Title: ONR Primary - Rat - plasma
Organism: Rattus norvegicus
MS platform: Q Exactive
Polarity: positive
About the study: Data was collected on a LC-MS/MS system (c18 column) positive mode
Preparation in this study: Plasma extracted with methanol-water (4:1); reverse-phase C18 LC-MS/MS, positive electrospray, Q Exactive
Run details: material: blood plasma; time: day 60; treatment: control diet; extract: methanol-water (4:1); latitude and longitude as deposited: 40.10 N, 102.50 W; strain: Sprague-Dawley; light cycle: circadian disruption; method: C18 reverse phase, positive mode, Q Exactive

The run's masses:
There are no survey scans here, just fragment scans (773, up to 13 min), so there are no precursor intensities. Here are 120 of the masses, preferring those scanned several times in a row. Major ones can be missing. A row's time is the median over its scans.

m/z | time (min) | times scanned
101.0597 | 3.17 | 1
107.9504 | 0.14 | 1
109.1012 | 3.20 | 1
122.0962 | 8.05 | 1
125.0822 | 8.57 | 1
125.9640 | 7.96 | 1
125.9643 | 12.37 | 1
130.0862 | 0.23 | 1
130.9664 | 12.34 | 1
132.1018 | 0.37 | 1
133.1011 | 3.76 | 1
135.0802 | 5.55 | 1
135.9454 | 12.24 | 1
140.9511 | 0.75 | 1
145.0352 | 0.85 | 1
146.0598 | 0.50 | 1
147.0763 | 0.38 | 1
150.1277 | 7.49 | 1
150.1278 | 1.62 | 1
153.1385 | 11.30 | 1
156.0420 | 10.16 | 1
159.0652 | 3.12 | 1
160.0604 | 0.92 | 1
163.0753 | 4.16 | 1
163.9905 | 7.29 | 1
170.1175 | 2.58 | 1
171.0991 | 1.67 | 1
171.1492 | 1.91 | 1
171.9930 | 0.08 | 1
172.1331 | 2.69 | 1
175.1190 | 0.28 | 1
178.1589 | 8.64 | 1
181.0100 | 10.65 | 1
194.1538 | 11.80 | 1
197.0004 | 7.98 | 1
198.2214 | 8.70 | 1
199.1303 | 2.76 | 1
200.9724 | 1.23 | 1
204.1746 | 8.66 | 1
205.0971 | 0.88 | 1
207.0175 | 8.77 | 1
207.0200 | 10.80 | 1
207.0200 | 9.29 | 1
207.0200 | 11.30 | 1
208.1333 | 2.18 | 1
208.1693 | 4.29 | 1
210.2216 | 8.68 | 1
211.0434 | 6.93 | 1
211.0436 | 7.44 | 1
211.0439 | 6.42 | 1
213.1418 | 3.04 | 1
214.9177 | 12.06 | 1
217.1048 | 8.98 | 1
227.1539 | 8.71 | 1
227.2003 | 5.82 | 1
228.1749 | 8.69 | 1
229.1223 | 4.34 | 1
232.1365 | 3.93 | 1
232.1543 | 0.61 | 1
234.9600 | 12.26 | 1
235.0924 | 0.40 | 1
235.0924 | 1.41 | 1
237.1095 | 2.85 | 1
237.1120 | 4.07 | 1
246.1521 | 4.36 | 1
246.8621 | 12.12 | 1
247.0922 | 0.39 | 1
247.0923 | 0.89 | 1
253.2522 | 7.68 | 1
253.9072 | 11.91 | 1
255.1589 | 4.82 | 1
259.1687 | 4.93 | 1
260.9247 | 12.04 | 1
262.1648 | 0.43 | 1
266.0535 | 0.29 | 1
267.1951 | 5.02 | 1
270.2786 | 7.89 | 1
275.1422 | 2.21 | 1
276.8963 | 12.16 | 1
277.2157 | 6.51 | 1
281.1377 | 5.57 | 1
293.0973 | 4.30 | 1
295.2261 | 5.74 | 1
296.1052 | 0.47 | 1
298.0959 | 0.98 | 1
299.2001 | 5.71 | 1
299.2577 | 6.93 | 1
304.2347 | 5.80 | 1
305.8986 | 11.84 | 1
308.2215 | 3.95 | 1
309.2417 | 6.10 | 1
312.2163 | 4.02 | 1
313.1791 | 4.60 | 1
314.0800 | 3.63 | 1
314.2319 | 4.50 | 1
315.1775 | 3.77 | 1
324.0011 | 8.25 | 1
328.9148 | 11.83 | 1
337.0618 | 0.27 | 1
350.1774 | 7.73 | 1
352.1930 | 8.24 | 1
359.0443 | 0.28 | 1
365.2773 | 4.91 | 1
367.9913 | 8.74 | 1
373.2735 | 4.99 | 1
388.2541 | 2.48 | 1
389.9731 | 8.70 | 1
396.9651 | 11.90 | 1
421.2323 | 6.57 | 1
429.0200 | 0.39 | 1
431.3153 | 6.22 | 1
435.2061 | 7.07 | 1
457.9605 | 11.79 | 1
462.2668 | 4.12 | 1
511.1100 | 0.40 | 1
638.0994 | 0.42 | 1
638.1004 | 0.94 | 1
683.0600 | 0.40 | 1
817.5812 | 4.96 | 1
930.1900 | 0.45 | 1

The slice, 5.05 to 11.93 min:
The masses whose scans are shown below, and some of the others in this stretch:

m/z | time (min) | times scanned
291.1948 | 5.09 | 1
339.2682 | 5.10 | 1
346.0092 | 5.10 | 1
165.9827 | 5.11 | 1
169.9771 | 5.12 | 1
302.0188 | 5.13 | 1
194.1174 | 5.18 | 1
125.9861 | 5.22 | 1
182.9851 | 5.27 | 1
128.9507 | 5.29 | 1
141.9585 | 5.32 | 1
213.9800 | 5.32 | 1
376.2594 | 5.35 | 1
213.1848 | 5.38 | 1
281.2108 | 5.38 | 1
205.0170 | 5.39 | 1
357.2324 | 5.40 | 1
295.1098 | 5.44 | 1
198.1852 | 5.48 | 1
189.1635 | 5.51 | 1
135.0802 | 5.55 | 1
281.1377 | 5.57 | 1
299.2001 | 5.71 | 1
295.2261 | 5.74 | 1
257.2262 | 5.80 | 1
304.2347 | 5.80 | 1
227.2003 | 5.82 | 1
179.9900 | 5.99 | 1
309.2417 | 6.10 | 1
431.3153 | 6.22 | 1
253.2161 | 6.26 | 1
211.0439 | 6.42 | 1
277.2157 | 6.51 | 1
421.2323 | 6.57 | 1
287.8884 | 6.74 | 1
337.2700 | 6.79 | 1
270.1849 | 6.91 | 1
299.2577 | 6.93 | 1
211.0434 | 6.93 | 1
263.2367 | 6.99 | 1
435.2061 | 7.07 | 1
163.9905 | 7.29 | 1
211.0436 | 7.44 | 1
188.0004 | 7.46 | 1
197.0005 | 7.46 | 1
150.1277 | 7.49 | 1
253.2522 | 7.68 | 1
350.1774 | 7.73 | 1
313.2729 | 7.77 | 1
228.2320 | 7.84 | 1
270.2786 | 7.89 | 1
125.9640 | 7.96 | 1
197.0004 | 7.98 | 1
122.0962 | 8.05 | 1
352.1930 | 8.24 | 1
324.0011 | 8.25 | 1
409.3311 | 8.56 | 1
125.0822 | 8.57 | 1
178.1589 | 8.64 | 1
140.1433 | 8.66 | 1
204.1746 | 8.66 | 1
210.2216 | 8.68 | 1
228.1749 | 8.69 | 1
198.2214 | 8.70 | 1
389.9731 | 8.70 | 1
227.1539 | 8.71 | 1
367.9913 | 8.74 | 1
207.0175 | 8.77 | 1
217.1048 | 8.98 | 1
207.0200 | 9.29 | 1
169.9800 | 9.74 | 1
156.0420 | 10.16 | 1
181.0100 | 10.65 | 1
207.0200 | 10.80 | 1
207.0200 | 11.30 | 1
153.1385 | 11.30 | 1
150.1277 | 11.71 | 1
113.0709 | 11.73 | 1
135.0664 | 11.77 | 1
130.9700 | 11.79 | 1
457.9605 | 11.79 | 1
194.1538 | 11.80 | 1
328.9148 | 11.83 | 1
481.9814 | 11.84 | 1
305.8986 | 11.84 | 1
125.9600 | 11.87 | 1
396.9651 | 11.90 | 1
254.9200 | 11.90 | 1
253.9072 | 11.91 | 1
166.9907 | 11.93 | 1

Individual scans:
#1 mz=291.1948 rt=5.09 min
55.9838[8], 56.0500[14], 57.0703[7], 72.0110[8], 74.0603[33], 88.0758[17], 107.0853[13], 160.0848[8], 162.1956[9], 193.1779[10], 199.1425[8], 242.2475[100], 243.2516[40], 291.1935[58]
Small ions: 107.0853 C8H11+, 88.0758 C4H10NO+, 74.0603 C3H8NO+, 57.0703 C4H9+, 56.0500 C3H6N+.

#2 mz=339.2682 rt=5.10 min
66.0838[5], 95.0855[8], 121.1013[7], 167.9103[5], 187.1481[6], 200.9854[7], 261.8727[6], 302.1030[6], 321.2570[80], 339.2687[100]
Best ion formula, uncertain: C24H35O+.
Assigned peaks:
m/z 95.0855 C7H11+
m/z 121.1013 C9H13+
m/z 187.1481 C14H19+
m/z 321.2570 C24H33+
m/z 339.2687 precursor
Candidates for C24H34O [M+H]+, with the chance of each:
0.09 CC#CC(C)C1CCC2=C3C=CC4CC(O)CCC4(C)C3CCC21C
0.04 C=CC(=CC(=CCC)C(C)O)CC(C)CC1=CC2=CC=CCC2CC1
0.04 CC1(C)C=CC(C)(C)C=C2C(=C1)CCC1C2CCC2(C)C(=O)CCC12
0.03 C=C1CCC2(CCC3C4C=CC5=CC(C)CCC5(C)C4CCC32C)O1
0.80 none of these

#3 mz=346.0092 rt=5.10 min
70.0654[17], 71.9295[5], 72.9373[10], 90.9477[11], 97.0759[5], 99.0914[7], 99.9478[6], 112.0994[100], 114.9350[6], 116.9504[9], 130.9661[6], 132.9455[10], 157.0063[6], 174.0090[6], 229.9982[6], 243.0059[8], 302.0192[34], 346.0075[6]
Reads as iron adduct ion (FeC10H14N2O8+).

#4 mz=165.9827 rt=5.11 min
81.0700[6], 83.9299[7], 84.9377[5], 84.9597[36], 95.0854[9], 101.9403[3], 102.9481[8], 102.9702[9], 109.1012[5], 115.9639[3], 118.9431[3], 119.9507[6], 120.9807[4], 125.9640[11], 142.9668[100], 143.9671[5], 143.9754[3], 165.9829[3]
Reads as inorganic or metal-containing ion. A better scan would help confirm this.

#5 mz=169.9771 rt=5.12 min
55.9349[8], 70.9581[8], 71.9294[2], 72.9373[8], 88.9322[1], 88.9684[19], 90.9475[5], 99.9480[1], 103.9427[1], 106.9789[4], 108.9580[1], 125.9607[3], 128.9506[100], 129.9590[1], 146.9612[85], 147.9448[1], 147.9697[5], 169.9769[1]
Reads as inorganic or metal-containing ion.

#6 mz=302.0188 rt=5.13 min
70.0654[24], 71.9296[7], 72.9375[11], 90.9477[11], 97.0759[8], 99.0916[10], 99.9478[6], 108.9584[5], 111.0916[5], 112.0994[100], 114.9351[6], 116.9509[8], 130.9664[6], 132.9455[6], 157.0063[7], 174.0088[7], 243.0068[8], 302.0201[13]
Small ions: 99.0916 C5H11N2+, 97.0759 C5H9N2+, 70.0654 C4H8N+.

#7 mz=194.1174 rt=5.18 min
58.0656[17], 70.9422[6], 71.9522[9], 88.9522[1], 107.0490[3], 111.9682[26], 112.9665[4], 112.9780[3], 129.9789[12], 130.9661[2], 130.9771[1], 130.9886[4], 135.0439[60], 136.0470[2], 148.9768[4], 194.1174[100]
[M]+ of C11H16NO2; best candidate, uncertain: (4-carboxyphenyl)methyl-trimethylazanium, C[N+](C)(C)Cc1ccc(C(=O)O)cc1.
Assigned peaks:
m/z 58.0656 C3H8N+
m/z 107.0490 C7H7O+
m/z 135.0439 C8H7O2+
m/z 194.1174 precursor
Candidates for C11H16NO2 [M]+, with the chance of each:
0.53 (4-carboxyphenyl)methyl-trimethylazanium, C[N+](C)(C)Cc1ccc(C(=O)O)cc1
0.47 none of these

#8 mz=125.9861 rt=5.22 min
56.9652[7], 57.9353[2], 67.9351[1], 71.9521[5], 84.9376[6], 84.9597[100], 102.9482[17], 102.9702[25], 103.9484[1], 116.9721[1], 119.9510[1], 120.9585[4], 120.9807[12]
Reads as inorganic or metal-containing ion.

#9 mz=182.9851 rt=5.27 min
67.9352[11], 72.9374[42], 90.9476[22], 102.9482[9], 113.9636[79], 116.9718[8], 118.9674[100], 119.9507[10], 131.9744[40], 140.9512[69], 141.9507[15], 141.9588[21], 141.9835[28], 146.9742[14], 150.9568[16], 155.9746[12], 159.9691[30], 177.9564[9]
Reads as inorganic or metal-containing ion.

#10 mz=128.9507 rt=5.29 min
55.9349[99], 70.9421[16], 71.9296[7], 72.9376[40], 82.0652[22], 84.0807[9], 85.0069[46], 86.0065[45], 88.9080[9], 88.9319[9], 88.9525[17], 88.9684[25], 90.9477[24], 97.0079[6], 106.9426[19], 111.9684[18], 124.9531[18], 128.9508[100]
Reads as inorganic or metal-containing ion.

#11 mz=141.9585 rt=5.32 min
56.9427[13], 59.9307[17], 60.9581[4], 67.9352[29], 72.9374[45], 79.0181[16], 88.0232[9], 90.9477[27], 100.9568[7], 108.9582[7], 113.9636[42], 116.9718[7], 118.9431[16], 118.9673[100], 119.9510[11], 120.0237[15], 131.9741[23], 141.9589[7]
Reads as inorganic or metal-containing ion.

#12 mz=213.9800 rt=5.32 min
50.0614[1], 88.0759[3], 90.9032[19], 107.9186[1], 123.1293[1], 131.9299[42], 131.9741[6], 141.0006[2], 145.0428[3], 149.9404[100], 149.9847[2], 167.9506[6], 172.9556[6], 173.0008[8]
Reads as inorganic or metal-containing ion.

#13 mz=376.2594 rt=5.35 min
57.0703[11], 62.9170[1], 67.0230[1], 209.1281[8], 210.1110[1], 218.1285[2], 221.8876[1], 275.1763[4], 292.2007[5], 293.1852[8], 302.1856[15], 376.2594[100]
[M+H]+ of C21H33N3O3, probably CC(C)(C)C(=O)Nc1cc(NC(=O)C(C)(C)C)cc(NC(=O)C(C)(C)C)c1.
Assigned peaks:
m/z 57.0703 C4H9+ from *C(C)(C)C
m/z 209.1281 C11H17N2O2+
m/z 218.1285 C12H16N3O+
m/z 275.1763 C16H23N2O2+ from *c1cc(NC(=O)C(C)(C)C)cc(NC(=O)C(C)(C)C)c1
m/z 293.1852 C16H25N2O3+
m/z 302.1856 C17H24N3O2+
m/z 376.2594 precursor
Candidates for C21H33N3O3 [M+H]+, with the chance of each:
0.75 CC(C)(C)C(=O)Nc1cc(NC(=O)C(C)(C)C)cc(NC(=O)C(C)(C)C)c1
0.25 none of these

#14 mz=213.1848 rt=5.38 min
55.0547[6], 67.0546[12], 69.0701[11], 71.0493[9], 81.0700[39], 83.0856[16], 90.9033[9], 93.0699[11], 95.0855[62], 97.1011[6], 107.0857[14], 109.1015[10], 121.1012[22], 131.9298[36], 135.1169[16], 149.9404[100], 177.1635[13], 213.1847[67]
Likely formula C13H24O2 ([M+H]+, ion C13H25O2+).
Assigned peaks:
m/z 55.0547 C4H7+
m/z 67.0546 C5H7+
m/z 69.0701 C5H9+
m/z 71.0493 C4H7O+
m/z 81.0700 C6H9+
m/z 83.0856 C6H11+
m/z 93.0699 C7H9+
m/z 95.0855 C7H11+
m/z 97.1011 C7H13+
m/z 107.0857 C8H11+
m/z 109.1015 C8H13+
m/z 135.1169 C10H15+
m/z 177.1635 C13H21+
m/z 213.1847 precursor

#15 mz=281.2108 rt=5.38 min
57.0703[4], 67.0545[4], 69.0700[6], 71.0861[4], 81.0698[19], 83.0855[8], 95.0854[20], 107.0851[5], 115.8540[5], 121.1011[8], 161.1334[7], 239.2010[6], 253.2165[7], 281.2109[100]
Ion formula C17H29O3+; adduct and structure open.
Assigned peaks:
m/z 57.0703 C4H9+
m/z 67.0545 C5H7+
m/z 69.0700 C5H9+
m/z 71.0861 C5H11+
m/z 81.0698 C6H9+
m/z 83.0855 C6H11+
m/z 95.0854 C7H11+
m/z 107.0851 C8H11+
m/z 121.1011 C9H13+
m/z 161.1334 C12H17+
m/z 239.2010 C15H27O2+
m/z 253.2165 C16H29O2+
m/z 281.2109 precursor

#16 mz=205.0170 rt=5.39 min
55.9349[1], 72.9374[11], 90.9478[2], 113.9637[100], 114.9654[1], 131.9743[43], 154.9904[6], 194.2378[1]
Reads as inorganic or metal-containing ion.

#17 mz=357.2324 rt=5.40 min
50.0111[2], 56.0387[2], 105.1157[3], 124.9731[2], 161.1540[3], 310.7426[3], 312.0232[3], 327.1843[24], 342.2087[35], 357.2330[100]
Ion formula C25H29N2+; adduct and structure open.
Assigned peaks:
m/z 342.2087 C24H26N2+•
m/z 357.2330 precursor
Candidates, with the chance of each:
0.09 CN1C(=CC=CC2=[N+](C)c3ccccc3C2(C)C)C(C)(C)c2ccccc21 as [M]+
0.04 Cc1cc(C)c2c(c1)Cc1c(-c3ccc(N(C)C)cc3)cc(N(C)C)cc1-2 as [M+H]+
0.87 none of these

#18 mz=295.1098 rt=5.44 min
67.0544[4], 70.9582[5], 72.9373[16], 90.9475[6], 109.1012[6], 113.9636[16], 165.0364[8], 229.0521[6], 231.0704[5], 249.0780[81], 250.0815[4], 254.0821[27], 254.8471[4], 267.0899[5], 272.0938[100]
Reads as iron adduct ion (FeC13H23N2O2+).

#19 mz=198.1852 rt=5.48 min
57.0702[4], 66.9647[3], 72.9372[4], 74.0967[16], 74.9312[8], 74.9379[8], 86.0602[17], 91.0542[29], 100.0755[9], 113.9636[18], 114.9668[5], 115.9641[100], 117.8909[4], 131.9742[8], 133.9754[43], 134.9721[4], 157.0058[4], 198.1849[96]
Best ion formula, uncertain: C12H24NO+. This spectrum alone may not be enough to confirm it. Much of the strong signal is not assigned to this ion.

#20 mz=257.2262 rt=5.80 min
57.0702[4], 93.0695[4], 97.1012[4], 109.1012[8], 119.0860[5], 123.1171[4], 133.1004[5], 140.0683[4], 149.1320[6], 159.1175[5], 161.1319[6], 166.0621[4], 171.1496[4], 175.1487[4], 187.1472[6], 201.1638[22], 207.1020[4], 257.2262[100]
Ion formula C19H29+; adduct and structure open.
Assigned peaks:
m/z 57.0702 C4H9+
m/z 93.0695 C7H9+
m/z 97.1012 C7H13+
m/z 109.1012 C8H13+
m/z 119.0860 C9H11+
m/z 123.1171 C9H15+
m/z 133.1004 C10H13+
m/z 149.1320 C11H17+
m/z 159.1175 C12H15+
m/z 161.1319 C12H17+
m/z 175.1487 C13H19+
m/z 187.1472 C14H19+
m/z 201.1638 C15H21+
m/z 257.2262 precursor

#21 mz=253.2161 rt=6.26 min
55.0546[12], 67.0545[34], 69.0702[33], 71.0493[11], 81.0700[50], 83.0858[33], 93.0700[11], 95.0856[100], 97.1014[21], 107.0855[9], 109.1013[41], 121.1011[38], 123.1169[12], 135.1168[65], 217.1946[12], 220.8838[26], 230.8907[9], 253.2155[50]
Ion formula C16H29O2+; adduct and structure open. Likely class: Fatty Acyls.
Assigned peaks:
m/z 55.0546 C4H7+
m/z 67.0545 C5H7+
m/z 69.0702 C5H9+
m/z 71.0493 C4H7O+
m/z 81.0700 C6H9+
m/z 83.0858 C6H11+
m/z 93.0700 C7H9+
m/z 95.0856 C7H11+
m/z 97.1014 C7H13+
m/z 107.0855 C8H11+
m/z 109.1013 C8H13+
m/z 121.1011 C9H13+
m/z 123.1169 C9H15+
m/z 135.1168 C10H15+
m/z 217.1946 C16H25+
m/z 253.2155 precursor

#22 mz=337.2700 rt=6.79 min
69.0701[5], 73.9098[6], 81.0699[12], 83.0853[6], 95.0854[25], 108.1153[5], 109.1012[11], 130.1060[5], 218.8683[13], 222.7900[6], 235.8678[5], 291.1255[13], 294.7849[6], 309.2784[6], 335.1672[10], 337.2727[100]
Small ions: 109.1012 C8H13+, 95.0854 C7H11+, 83.0853 C6H11+, 81.0699 C6H9+, 69.0701 C5H9+.

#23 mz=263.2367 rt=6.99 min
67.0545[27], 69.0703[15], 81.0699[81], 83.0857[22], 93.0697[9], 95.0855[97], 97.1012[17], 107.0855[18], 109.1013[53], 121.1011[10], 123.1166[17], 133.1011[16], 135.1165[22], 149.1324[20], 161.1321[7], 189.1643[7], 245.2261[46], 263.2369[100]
Ion formula C18H31O+; adduct and structure open. Likely class: Fatty Acyls.
Assigned peaks:
m/z 67.0545 C5H7+
m/z 69.0703 C5H9+
m/z 81.0699 C6H9+
m/z 83.0857 C6H11+
m/z 93.0697 C7H9+
m/z 95.0855 C7H11+
m/z 97.1012 C7H13+
m/z 107.0855 C8H11+
m/z 109.1013 C8H13+
m/z 121.1011 C9H13+
m/z 123.1166 C9H15+
m/z 133.1011 C10H13+
m/z 135.1165 C10H15+
m/z 149.1324 C11H17+
m/z 161.1321 C12H17+
m/z 189.1643 C14H21+
m/z 245.2261 C18H29+
m/z 263.2369 precursor

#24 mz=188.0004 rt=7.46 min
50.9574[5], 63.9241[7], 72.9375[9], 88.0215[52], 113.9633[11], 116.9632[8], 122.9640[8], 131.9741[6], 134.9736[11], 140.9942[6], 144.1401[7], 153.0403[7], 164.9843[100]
Reads as inorganic or metal-containing ion.

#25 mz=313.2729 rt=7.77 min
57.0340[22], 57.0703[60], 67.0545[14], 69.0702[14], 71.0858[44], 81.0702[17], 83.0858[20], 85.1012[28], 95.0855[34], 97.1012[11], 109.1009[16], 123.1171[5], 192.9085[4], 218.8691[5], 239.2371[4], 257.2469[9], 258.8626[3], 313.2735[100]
Ion formula C19H37O3+; adduct and structure open. Likely class: Glycerolipids.
Assigned peaks:
m/z 57.0340 C3H5O+
m/z 57.0703 C4H9+
m/z 67.0545 C5H7+
m/z 69.0702 C5H9+
m/z 71.0858 C5H11+
m/z 81.0702 C6H9+
m/z 83.0858 C6H11+
m/z 85.1012 C6H13+
m/z 95.0855 C7H11+
m/z 97.1012 C7H13+
m/z 109.1009 C8H13+
m/z 123.1171 C9H15+
m/z 239.2371 C16H31O+
m/z 257.2469 C16H33O2+
m/z 313.2735 precursor

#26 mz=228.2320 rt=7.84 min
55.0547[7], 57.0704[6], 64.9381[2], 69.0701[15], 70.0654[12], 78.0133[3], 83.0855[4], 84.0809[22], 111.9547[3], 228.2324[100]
Ion formula C14H30NO+; adduct and structure open.
Assigned peaks:
m/z 55.0547 C4H7+
m/z 57.0704 C4H9+
m/z 69.0701 C5H9+
m/z 70.0654 C4H8N+
m/z 83.0855 C6H11+
m/z 84.0809 C5H10N+
m/z 228.2324 precursor

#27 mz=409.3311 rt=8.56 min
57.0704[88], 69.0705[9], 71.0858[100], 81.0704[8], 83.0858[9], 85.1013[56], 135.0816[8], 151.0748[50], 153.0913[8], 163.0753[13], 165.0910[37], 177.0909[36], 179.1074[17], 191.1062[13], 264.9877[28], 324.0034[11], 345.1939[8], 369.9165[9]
Best ion formula, uncertain: C25H45O4+.
Assigned peaks:
m/z 57.0704 C4H9+
m/z 69.0705 C5H9+
m/z 71.0858 C5H11+
m/z 81.0704 C6H9+
m/z 83.0858 C6H11+
m/z 85.1013 C6H13+
m/z 151.0748 C9H11O2+
m/z 153.0913 C9H13O2+
m/z 163.0753 C10H11O2+
m/z 165.0910 C10H13O2+
m/z 177.0909 C11H13O2+
m/z 179.1074 C11H15O2+
m/z 191.1062 C12H15O2+

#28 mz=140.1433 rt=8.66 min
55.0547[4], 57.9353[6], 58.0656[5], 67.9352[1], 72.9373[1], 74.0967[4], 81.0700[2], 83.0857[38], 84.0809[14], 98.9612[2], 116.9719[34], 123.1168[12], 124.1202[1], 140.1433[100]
Likely formula C9H17N ([M+H]+, ion C9H18N+).
Assigned peaks:
m/z 55.0547 C4H7+
m/z 58.0656 C3H8N+
m/z 74.0967 C4H12N+
m/z 81.0700 C6H9+
m/z 83.0857 C6H11+
m/z 84.0809 C5H10N+
m/z 123.1168 C9H15+
m/z 140.1433 precursor
Candidates for C9H17N [M+H]+, with the chance of each:
0.09 2,4,4,5,5-pentamethyl-3H-pyrrole, CC1=NC(C)(C)C(C)(C)C1
0.07 2,2,4,6-tetramethyl-3,4-dihydro-1H-pyridine, CC1=CC(C)CC(C)(C)N1
0.03 2,6-dimethylhept-5-en-1-imine, CC(C)=CCCC(C)C=N
0.81 none of these

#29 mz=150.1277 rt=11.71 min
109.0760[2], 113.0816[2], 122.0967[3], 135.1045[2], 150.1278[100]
Ion formula C10H16N+; adduct and structure open.
Assigned peaks:
m/z 122.0967 C8H12N+
m/z 135.1045 C9H13N+•
m/z 150.1278 precursor

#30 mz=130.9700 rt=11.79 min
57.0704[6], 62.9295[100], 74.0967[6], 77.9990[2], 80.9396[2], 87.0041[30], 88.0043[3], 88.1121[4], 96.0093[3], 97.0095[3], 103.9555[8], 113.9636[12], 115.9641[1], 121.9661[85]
Reads as inorganic or metal-containing ion.

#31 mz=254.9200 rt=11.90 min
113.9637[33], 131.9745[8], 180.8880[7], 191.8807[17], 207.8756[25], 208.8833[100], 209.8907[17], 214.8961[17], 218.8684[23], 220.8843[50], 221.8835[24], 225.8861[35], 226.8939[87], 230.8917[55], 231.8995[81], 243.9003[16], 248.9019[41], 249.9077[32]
Reads as inorganic or metal-containing ion.

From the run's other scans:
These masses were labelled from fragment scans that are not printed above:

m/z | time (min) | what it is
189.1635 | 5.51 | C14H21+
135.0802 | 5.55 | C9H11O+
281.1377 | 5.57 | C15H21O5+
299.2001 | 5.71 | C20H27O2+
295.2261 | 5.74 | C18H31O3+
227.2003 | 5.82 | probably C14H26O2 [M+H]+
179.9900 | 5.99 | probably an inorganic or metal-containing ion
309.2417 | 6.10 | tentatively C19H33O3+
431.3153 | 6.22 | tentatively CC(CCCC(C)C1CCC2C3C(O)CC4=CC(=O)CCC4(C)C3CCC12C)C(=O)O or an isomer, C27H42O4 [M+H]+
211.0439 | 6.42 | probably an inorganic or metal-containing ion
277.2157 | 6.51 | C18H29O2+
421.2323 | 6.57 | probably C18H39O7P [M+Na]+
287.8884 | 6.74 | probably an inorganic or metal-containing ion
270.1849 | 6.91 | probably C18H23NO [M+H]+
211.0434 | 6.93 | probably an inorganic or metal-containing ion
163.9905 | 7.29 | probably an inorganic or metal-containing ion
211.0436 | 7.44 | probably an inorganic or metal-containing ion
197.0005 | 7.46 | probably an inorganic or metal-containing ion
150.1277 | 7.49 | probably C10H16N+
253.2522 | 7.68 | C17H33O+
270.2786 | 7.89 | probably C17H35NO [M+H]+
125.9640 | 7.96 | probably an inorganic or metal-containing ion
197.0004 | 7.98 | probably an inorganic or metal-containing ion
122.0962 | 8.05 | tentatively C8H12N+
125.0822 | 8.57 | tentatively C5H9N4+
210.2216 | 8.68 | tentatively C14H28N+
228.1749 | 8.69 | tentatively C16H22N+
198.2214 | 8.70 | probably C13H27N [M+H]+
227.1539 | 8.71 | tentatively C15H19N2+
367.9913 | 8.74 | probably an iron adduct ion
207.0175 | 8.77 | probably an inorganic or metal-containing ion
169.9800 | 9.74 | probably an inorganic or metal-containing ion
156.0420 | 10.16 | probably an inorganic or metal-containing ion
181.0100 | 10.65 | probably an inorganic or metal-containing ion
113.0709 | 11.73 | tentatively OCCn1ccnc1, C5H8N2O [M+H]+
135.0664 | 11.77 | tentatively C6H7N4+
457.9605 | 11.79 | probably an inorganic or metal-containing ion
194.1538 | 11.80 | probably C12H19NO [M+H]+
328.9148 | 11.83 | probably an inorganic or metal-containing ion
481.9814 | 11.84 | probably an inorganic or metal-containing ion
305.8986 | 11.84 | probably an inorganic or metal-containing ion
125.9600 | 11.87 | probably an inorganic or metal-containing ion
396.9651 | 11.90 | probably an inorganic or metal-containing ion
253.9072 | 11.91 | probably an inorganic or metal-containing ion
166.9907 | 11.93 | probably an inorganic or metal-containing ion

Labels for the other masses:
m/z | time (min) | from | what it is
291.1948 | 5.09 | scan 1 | unassigned
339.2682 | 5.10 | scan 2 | tentatively C24H35O+
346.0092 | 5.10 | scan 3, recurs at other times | probably an iron adduct ion (perhaps background, or a peak's tail)
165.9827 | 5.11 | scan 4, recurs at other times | probably an inorganic or metal-containing ion (perhaps background, or a peak's tail)
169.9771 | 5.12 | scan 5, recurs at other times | probably an inorganic or metal-containing ion (perhaps background, or a peak's tail)
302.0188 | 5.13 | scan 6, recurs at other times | unassigned (perhaps background, or a peak's tail)
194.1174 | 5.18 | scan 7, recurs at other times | tentatively (4-carboxyphenyl)methyl-trimethylazanium, C11H16NO2 [M]+, usually a lab contaminant (perhaps background, or a peak's tail)
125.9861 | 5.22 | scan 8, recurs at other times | probably an inorganic or metal-containing ion (perhaps background, or a peak's tail)
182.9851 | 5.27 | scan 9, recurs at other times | probably an inorganic or metal-containing ion (perhaps background, or a peak's tail)
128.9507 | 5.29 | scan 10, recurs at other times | probably an inorganic or metal-containing ion (perhaps background, or a peak's tail)
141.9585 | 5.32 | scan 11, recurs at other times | probably an inorganic or metal-containing ion (perhaps background, or a peak's tail)
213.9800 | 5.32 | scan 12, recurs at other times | probably an inorganic or metal-containing ion (perhaps background, or a peak's tail)
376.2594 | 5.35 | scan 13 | likely CC(C)(C)C(=O)Nc1cc(NC(=O)C(C)(C)C)cc(NC(=O)C(C)(C)C)c1, C21H33N3O3 [M+H]+, usually a lab contaminant
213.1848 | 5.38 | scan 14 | probably C13H24O2 [M+H]+
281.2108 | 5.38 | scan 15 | C17H29O3+
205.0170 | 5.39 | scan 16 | probably an inorganic or metal-containing ion
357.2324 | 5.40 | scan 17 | C25H29N2+
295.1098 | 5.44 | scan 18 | probably an iron adduct ion
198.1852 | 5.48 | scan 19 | tentatively C12H24NO+ (the spectrum may be mixed)
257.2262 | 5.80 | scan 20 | C19H29+
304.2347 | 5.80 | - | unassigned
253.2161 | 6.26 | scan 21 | C16H29O2+
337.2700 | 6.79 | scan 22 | unassigned
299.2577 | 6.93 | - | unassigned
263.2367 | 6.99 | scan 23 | C18H31O+
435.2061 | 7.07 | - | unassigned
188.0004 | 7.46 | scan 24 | probably an inorganic or metal-containing ion
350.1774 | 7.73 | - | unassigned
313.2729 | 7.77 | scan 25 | C19H37O3+
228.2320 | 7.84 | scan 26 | C14H30NO+
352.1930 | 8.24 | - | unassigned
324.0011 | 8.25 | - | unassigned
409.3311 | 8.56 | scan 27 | tentatively C25H45O4+
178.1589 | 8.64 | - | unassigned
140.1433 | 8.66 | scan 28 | probably C9H17N [M+H]+
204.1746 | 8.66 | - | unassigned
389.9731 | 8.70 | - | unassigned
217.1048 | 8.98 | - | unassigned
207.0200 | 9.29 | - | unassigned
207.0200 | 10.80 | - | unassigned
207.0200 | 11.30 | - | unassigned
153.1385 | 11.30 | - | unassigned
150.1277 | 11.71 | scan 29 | C10H16N+
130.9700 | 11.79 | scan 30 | probably an inorganic or metal-containing ion
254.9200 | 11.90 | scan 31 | probably an inorganic or metal-containing ion